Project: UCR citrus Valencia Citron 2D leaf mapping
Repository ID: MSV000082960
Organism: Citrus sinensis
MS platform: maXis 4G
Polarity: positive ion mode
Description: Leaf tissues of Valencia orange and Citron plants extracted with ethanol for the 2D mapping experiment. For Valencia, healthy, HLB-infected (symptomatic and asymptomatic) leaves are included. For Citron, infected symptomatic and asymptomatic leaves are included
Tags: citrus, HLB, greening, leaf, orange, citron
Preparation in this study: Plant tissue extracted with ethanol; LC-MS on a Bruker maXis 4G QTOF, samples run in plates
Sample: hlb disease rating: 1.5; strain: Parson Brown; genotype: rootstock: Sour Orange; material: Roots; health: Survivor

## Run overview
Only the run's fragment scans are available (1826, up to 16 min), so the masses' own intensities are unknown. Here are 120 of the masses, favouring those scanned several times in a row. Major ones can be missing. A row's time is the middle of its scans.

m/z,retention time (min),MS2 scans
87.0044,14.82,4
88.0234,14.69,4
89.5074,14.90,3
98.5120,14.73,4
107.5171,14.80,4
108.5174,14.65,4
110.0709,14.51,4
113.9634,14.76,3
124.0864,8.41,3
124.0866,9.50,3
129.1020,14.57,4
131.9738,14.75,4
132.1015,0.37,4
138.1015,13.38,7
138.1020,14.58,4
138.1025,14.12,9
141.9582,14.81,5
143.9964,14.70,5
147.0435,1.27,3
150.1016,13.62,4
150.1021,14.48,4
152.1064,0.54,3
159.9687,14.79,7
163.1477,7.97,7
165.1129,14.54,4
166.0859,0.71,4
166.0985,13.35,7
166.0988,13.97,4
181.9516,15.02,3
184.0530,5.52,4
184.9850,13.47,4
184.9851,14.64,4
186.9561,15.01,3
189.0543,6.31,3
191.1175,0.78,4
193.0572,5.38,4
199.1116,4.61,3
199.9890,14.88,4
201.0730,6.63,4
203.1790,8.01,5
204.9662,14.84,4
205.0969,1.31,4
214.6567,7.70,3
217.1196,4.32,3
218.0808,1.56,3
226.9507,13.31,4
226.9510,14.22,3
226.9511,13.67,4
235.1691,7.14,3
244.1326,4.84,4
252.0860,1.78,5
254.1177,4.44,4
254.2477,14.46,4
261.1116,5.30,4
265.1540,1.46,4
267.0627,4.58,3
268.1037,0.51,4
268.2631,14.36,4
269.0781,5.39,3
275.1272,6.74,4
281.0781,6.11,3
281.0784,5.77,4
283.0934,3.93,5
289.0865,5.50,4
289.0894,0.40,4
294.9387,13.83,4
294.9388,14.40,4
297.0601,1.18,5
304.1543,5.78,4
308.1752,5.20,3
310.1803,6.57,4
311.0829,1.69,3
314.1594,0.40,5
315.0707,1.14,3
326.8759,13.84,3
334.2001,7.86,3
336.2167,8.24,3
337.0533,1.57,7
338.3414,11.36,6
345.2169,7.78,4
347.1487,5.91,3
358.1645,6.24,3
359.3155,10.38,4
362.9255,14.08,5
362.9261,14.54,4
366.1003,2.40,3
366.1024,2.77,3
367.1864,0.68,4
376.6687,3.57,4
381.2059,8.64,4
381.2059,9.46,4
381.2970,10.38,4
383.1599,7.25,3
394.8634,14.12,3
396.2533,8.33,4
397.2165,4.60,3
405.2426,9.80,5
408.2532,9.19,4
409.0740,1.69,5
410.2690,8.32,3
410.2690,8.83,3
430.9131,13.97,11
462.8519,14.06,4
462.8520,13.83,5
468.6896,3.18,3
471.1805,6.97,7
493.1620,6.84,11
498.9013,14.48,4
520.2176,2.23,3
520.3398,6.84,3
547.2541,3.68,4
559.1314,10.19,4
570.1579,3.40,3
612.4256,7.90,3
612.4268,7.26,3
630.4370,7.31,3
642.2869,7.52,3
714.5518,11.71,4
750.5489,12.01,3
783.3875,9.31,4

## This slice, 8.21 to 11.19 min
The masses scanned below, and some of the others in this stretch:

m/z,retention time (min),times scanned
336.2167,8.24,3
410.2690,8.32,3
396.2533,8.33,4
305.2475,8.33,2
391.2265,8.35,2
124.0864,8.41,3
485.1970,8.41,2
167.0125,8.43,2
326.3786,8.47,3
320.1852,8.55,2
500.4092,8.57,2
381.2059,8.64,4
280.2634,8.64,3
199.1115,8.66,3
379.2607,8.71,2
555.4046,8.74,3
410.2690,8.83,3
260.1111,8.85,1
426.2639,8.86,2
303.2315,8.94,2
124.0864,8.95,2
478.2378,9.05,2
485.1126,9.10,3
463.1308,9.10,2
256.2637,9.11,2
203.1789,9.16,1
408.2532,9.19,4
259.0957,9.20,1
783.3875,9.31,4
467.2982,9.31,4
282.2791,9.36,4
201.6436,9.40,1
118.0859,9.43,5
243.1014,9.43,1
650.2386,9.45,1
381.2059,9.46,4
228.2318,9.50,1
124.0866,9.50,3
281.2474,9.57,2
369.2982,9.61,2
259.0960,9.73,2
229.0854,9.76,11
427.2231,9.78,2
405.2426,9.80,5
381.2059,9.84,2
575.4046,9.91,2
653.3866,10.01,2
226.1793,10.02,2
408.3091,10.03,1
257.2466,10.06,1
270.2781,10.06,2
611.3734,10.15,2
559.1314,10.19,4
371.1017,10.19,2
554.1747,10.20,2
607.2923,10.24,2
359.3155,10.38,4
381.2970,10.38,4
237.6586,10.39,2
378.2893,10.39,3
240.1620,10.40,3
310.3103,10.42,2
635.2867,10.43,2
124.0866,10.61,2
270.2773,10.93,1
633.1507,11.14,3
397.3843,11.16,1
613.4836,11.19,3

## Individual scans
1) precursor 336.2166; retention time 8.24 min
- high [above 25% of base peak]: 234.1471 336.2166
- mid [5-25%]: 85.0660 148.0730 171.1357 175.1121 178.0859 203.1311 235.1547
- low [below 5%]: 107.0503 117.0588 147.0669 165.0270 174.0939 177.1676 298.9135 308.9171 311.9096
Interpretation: Ion C19H30NO4+, likely [M+H]+ of C19H29NO4; structure open.
Annotated peaks:
- 85.0660 = C5H9O+
- 107.0503 = C7H7O+
- 175.1121 = C12H15O+
- 178.0859 = C10H12NO2+
- 234.1471 = C14H20NO2+
- 336.2166 = C19H30NO4+ precursor

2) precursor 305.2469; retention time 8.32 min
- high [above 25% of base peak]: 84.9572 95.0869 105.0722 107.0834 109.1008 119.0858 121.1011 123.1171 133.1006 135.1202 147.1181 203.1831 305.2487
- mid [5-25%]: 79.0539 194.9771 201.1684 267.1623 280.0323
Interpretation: The ion is C20H33O2+. Much of the strong signal is not assigned to this ion.

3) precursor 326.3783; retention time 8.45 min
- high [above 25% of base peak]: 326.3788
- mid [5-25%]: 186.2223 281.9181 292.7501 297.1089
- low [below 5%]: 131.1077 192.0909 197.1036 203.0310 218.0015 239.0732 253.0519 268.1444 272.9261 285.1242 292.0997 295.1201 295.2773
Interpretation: Ion formula probably C22H48N+.

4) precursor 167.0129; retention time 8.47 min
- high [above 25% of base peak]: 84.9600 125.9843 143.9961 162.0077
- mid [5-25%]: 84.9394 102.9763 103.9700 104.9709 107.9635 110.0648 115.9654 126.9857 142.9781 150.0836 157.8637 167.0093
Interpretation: Reads as manganese adduct ion (MnC6H10NO+).

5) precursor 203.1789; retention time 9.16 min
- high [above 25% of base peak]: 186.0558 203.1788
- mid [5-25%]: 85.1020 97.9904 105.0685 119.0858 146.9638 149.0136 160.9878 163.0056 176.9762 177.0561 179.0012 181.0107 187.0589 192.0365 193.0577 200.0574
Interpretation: The ion is C15H23+. This scan alone may not settle the call. Much of the strong signal is not assigned to this ion.

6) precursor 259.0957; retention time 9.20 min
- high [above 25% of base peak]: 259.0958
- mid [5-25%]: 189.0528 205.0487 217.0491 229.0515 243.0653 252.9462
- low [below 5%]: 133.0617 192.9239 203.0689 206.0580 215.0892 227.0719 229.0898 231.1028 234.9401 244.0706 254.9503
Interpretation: Ion C15H15O4+, likely [M+H]+ of C15H14O4; structure open.
Ranked candidates for C15H14O4 [M+H]+:
- Ptaeroxylin, CC1=CCc2c(cc3oc(C)cc(=O)c3c2O)OC1 0.14
- not listed 0.86
Annotated peaks:
- 189.0528 = C11H9O3+
- 203.0689 = C12H11O3+
- 205.0487 = C11H9O4+
- 217.0491 = C12H9O4+
- 227.0719 = C14H11O3+
- 231.1028 = C14H15O3+
- 243.0653 = C14H11O4+
- 259.0958 = C15H15O4+ precursor

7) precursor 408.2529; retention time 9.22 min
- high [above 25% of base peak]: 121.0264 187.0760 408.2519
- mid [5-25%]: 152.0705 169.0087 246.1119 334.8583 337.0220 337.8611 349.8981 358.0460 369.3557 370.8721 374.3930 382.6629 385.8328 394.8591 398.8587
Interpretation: Ion formula probably C26H34NO3+. This scan alone may not settle the call.

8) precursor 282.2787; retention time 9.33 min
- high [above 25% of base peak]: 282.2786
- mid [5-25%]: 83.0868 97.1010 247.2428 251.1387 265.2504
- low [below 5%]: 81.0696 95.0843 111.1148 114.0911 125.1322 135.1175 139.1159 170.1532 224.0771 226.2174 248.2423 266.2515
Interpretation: Ion C18H36NO+, likely [M+H]+ of C18H35NO; structure open.
Annotated peaks:
- 81.0696 = C6H9+
- 83.0868 = C6H11+
- 95.0843 = C7H11+
- 97.1010 = C7H13+
- 114.0911 = C6H12NO+
- 125.1322 = C9H17+
- 135.1175 = C10H15+
- 170.1532 = C10H20NO+
- 226.2174 = C14H28NO+
- 247.2428 = C18H31+
- 265.2504 = C18H33O+
- 282.2786 = C18H36NO+ precursor

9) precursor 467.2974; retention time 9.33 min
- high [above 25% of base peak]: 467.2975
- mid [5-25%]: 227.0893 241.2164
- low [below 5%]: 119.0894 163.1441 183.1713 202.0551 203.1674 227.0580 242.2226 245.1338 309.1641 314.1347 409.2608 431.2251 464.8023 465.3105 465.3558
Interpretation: Ion formula probably C24H44NaO7+. This ion alone may not settle the call.
Annotated peaks:
- 241.2164 = C15H29O2+
- 309.1641 = C15H26NaO5+
- 467.2975 = C24H44NaO7+ precursor

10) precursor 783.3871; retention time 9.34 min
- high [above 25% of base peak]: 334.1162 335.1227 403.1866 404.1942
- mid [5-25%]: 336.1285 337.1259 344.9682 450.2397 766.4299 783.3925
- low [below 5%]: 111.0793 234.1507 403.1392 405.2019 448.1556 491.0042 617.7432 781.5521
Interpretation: Ion formula probably C48H56NaO8+. Likely class: Coumarins and derivatives.
Annotated peaks:
- 335.1227 = C19H20NaO4+
- 783.3925 = C48H56NaO8+ precursor

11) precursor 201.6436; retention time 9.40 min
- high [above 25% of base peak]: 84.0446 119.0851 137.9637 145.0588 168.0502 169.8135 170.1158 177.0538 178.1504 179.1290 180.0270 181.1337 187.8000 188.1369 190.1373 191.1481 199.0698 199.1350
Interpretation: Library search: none. No confident formula.

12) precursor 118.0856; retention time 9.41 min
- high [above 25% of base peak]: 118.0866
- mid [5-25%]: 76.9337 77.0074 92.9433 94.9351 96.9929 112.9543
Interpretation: Ion formula probably C5H12NO2+. This scan alone may not settle the call.

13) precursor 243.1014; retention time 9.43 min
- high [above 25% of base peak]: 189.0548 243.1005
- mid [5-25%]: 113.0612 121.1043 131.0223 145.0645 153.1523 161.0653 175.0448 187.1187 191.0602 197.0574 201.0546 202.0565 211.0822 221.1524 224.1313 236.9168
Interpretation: Ion formula probably C15H15O3+.

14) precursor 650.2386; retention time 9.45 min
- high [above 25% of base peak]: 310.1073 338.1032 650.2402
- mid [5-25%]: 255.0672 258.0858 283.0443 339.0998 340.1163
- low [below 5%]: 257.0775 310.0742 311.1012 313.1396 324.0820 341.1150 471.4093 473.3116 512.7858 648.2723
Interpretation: Ion C38H36NO9+, likely [M+H]+ of C38H35NO9; structure open.
Annotated peaks:
- 283.0443 = C12H11O8+
- 310.1073 = C18H16NO4+
- 338.1032 = C19H16NO5+
- 339.0998 = C23H15O3+
- 340.1163 = C19H18NO5+
- 341.1150 = C23H17O3+
- 650.2402 = C38H36NO9+ precursor

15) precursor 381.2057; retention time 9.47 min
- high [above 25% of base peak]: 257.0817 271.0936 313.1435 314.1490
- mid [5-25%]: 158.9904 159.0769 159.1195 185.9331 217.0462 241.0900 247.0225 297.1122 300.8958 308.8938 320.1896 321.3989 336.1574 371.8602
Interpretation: Ion C24H29O4+, likely [M+H]+ of C24H28O4; structure open. Likely class: Coumarins and derivatives. This scan alone may not settle the call.
Ranked candidates for C24H28O4 [M+H]+:
- Ponfolin, C=CC(C)(C)Oc1c2c(c(C(C)(C)C=C)c3oc(=O)ccc13)OC(C)(C)C=C2 0.39
- Clausarin, C=CC(C)(C)c1cc2c(O)c3c(c(C(C)(C)C=C)c2oc1=O)OC(C)(C)C=C3 0.05
- not listed 0.56
Annotated peaks:
- 257.0817 = C15H13O4+
- 297.1122 = C18H17O4+
- 313.1435 = C19H21O4+

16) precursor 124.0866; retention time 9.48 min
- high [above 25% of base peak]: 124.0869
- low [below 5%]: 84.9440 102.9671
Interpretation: Ion formula probably C6H10N3+. This scan alone may not settle the call.

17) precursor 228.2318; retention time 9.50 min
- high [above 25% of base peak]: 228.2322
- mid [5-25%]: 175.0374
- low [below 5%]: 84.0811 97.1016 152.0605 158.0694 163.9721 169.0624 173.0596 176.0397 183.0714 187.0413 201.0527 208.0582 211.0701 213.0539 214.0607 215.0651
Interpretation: Ion formula probably C14H30NO+. This scan alone may not settle the call.

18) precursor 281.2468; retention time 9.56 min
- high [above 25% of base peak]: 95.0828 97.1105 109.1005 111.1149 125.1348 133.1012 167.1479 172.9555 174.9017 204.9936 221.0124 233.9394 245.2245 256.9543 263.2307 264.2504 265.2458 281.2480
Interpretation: The ion is C18H33O2+. Much of the strong signal is not assigned to this ion.

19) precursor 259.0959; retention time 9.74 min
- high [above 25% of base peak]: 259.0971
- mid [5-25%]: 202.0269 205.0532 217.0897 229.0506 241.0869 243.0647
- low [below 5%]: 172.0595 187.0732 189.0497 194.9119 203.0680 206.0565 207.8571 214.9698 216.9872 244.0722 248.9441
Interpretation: Ion formula probably C15H15O4+.

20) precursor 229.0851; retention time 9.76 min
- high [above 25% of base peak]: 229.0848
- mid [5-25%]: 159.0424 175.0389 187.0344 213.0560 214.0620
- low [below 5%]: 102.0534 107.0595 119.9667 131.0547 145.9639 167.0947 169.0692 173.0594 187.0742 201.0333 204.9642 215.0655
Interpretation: Ion C14H13O3+, likely [M+H]+ of C14H12O3; structure open.
Ranked candidates for C14H12O3 [M+H]+:
- Seselin, CC1(C)C=Cc2c(ccc3ccc(=O)oc23)O1 0.24
- 2,2-dimethylpyrano[2,3-b]chromen-5-one, CC1(C)C=Cc2c(oc3ccccc3c2=O)O1 0.10
- 2,2-dimethylpyrano[3,2-h]chromen-9-one, CC1(C)C=Cc2ccc3ccc(=O)oc3c2O1 0.05
- not listed 0.61
Annotated peaks:
- 159.0424 = C10H7O2+
- 173.0594 = C11H9O2+
- 175.0389 = C10H7O3+
- 187.0742 = C12H11O2+
- 213.0560 = C13H9O3+
- 229.0848 = C14H13O3+ precursor

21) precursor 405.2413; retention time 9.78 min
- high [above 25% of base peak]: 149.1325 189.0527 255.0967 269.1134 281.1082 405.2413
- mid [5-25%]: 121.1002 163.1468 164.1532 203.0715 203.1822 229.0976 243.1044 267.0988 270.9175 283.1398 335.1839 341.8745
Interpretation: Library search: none. No confident formula. By mass alone: 149.1325 C11H17+.

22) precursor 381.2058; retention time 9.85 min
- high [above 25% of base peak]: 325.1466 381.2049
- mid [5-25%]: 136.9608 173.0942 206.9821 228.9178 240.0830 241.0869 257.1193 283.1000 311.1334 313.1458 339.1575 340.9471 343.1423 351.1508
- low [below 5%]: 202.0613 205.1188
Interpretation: The ion is C24H29O4+. This scan alone may not settle the call.

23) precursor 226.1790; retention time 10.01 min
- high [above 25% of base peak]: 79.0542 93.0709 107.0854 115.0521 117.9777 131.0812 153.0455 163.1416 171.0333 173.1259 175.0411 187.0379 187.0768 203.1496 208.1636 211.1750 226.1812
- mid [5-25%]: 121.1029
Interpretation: The ion is C13H24NO2+. This scan alone may not settle the call. Much of the strong signal is not assigned to this ion.

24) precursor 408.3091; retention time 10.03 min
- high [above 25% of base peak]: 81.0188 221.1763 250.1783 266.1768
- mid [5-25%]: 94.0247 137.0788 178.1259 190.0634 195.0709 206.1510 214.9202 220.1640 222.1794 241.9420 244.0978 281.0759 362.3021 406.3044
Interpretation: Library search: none. No confident formula. Losses from the precursor: CH2O2 to 362.3021.

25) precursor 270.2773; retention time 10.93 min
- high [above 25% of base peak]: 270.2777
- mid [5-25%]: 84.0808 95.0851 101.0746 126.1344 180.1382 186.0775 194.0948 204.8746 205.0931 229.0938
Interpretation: Ion formula probably C17H36NO+. This scan alone may not settle the call.

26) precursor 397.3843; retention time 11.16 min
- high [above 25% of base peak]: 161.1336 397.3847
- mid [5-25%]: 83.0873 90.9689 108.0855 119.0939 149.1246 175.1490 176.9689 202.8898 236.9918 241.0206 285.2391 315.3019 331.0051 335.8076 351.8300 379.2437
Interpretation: Ion formula probably C29H49+. This scan alone may not settle the call.

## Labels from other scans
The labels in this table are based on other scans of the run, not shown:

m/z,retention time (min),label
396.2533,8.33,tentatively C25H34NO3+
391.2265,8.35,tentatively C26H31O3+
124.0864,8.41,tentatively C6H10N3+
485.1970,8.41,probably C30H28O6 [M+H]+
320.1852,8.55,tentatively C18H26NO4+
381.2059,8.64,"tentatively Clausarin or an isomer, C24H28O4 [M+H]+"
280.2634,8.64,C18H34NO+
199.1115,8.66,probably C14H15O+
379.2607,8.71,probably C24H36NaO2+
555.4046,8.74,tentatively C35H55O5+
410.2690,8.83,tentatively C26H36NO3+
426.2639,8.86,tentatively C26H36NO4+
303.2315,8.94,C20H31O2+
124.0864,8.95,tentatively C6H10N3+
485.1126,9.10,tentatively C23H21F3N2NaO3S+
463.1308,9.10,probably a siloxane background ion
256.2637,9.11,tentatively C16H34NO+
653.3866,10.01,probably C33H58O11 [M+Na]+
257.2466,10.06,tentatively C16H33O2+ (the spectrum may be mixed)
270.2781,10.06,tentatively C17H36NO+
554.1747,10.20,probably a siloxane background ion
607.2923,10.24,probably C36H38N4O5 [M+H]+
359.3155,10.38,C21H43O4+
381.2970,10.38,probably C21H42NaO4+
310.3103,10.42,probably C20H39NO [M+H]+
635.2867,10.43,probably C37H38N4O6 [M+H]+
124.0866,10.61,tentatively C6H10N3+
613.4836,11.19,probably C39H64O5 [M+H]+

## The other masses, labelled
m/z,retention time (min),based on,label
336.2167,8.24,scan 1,probably C19H29NO4 [M+H]+
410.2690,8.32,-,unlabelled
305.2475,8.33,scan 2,probably C20H33O2+ (the spectrum may be mixed)
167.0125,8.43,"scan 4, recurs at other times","probably a manganese adduct ion (perhaps background, or a peak's tail)"
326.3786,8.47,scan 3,tentatively C22H48N+
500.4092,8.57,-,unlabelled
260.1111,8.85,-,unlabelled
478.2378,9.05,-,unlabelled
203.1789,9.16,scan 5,probably C15H23+ (the spectrum may be mixed)
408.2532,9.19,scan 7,tentatively C26H34NO3+
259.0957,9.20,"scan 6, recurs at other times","probably C15H14O4 [M+H]+ (perhaps background, or a peak's tail)"
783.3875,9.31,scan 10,tentatively C48H56NaO8+
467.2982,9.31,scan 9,tentatively C24H44NaO7+
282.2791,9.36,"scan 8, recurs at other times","probably C18H35NO [M+H]+ (perhaps background, or a peak's tail)"
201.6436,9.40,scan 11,unlabelled
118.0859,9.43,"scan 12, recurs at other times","tentatively C5H12NO2+ (perhaps background, or a peak's tail)"
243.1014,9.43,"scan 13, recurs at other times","tentatively C15H15O3+ (perhaps background, or a peak's tail)"
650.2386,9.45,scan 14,probably C38H35NO9 [M+H]+
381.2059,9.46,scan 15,probably C24H28O4 [M+H]+
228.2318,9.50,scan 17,tentatively C14H30NO+
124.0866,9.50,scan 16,tentatively C6H10N3+
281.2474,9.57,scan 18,probably C18H33O2+ (the spectrum may be mixed)
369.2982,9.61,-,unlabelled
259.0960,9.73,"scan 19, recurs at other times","tentatively C15H15O4+ (perhaps background, or a peak's tail)"
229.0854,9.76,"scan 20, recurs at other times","probably C14H12O3 [M+H]+ (perhaps background, or a peak's tail)"
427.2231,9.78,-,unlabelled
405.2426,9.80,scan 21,unlabelled
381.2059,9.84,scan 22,probably C24H29O4+
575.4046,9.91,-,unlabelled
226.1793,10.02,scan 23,probably C13H24NO2+ (the spectrum may be mixed)
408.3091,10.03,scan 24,unlabelled
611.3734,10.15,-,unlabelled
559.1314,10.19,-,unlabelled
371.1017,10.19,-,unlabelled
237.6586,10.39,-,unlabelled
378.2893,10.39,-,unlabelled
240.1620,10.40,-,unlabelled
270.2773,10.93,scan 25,tentatively C17H36NO+
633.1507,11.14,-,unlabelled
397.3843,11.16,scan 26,tentatively C29H49+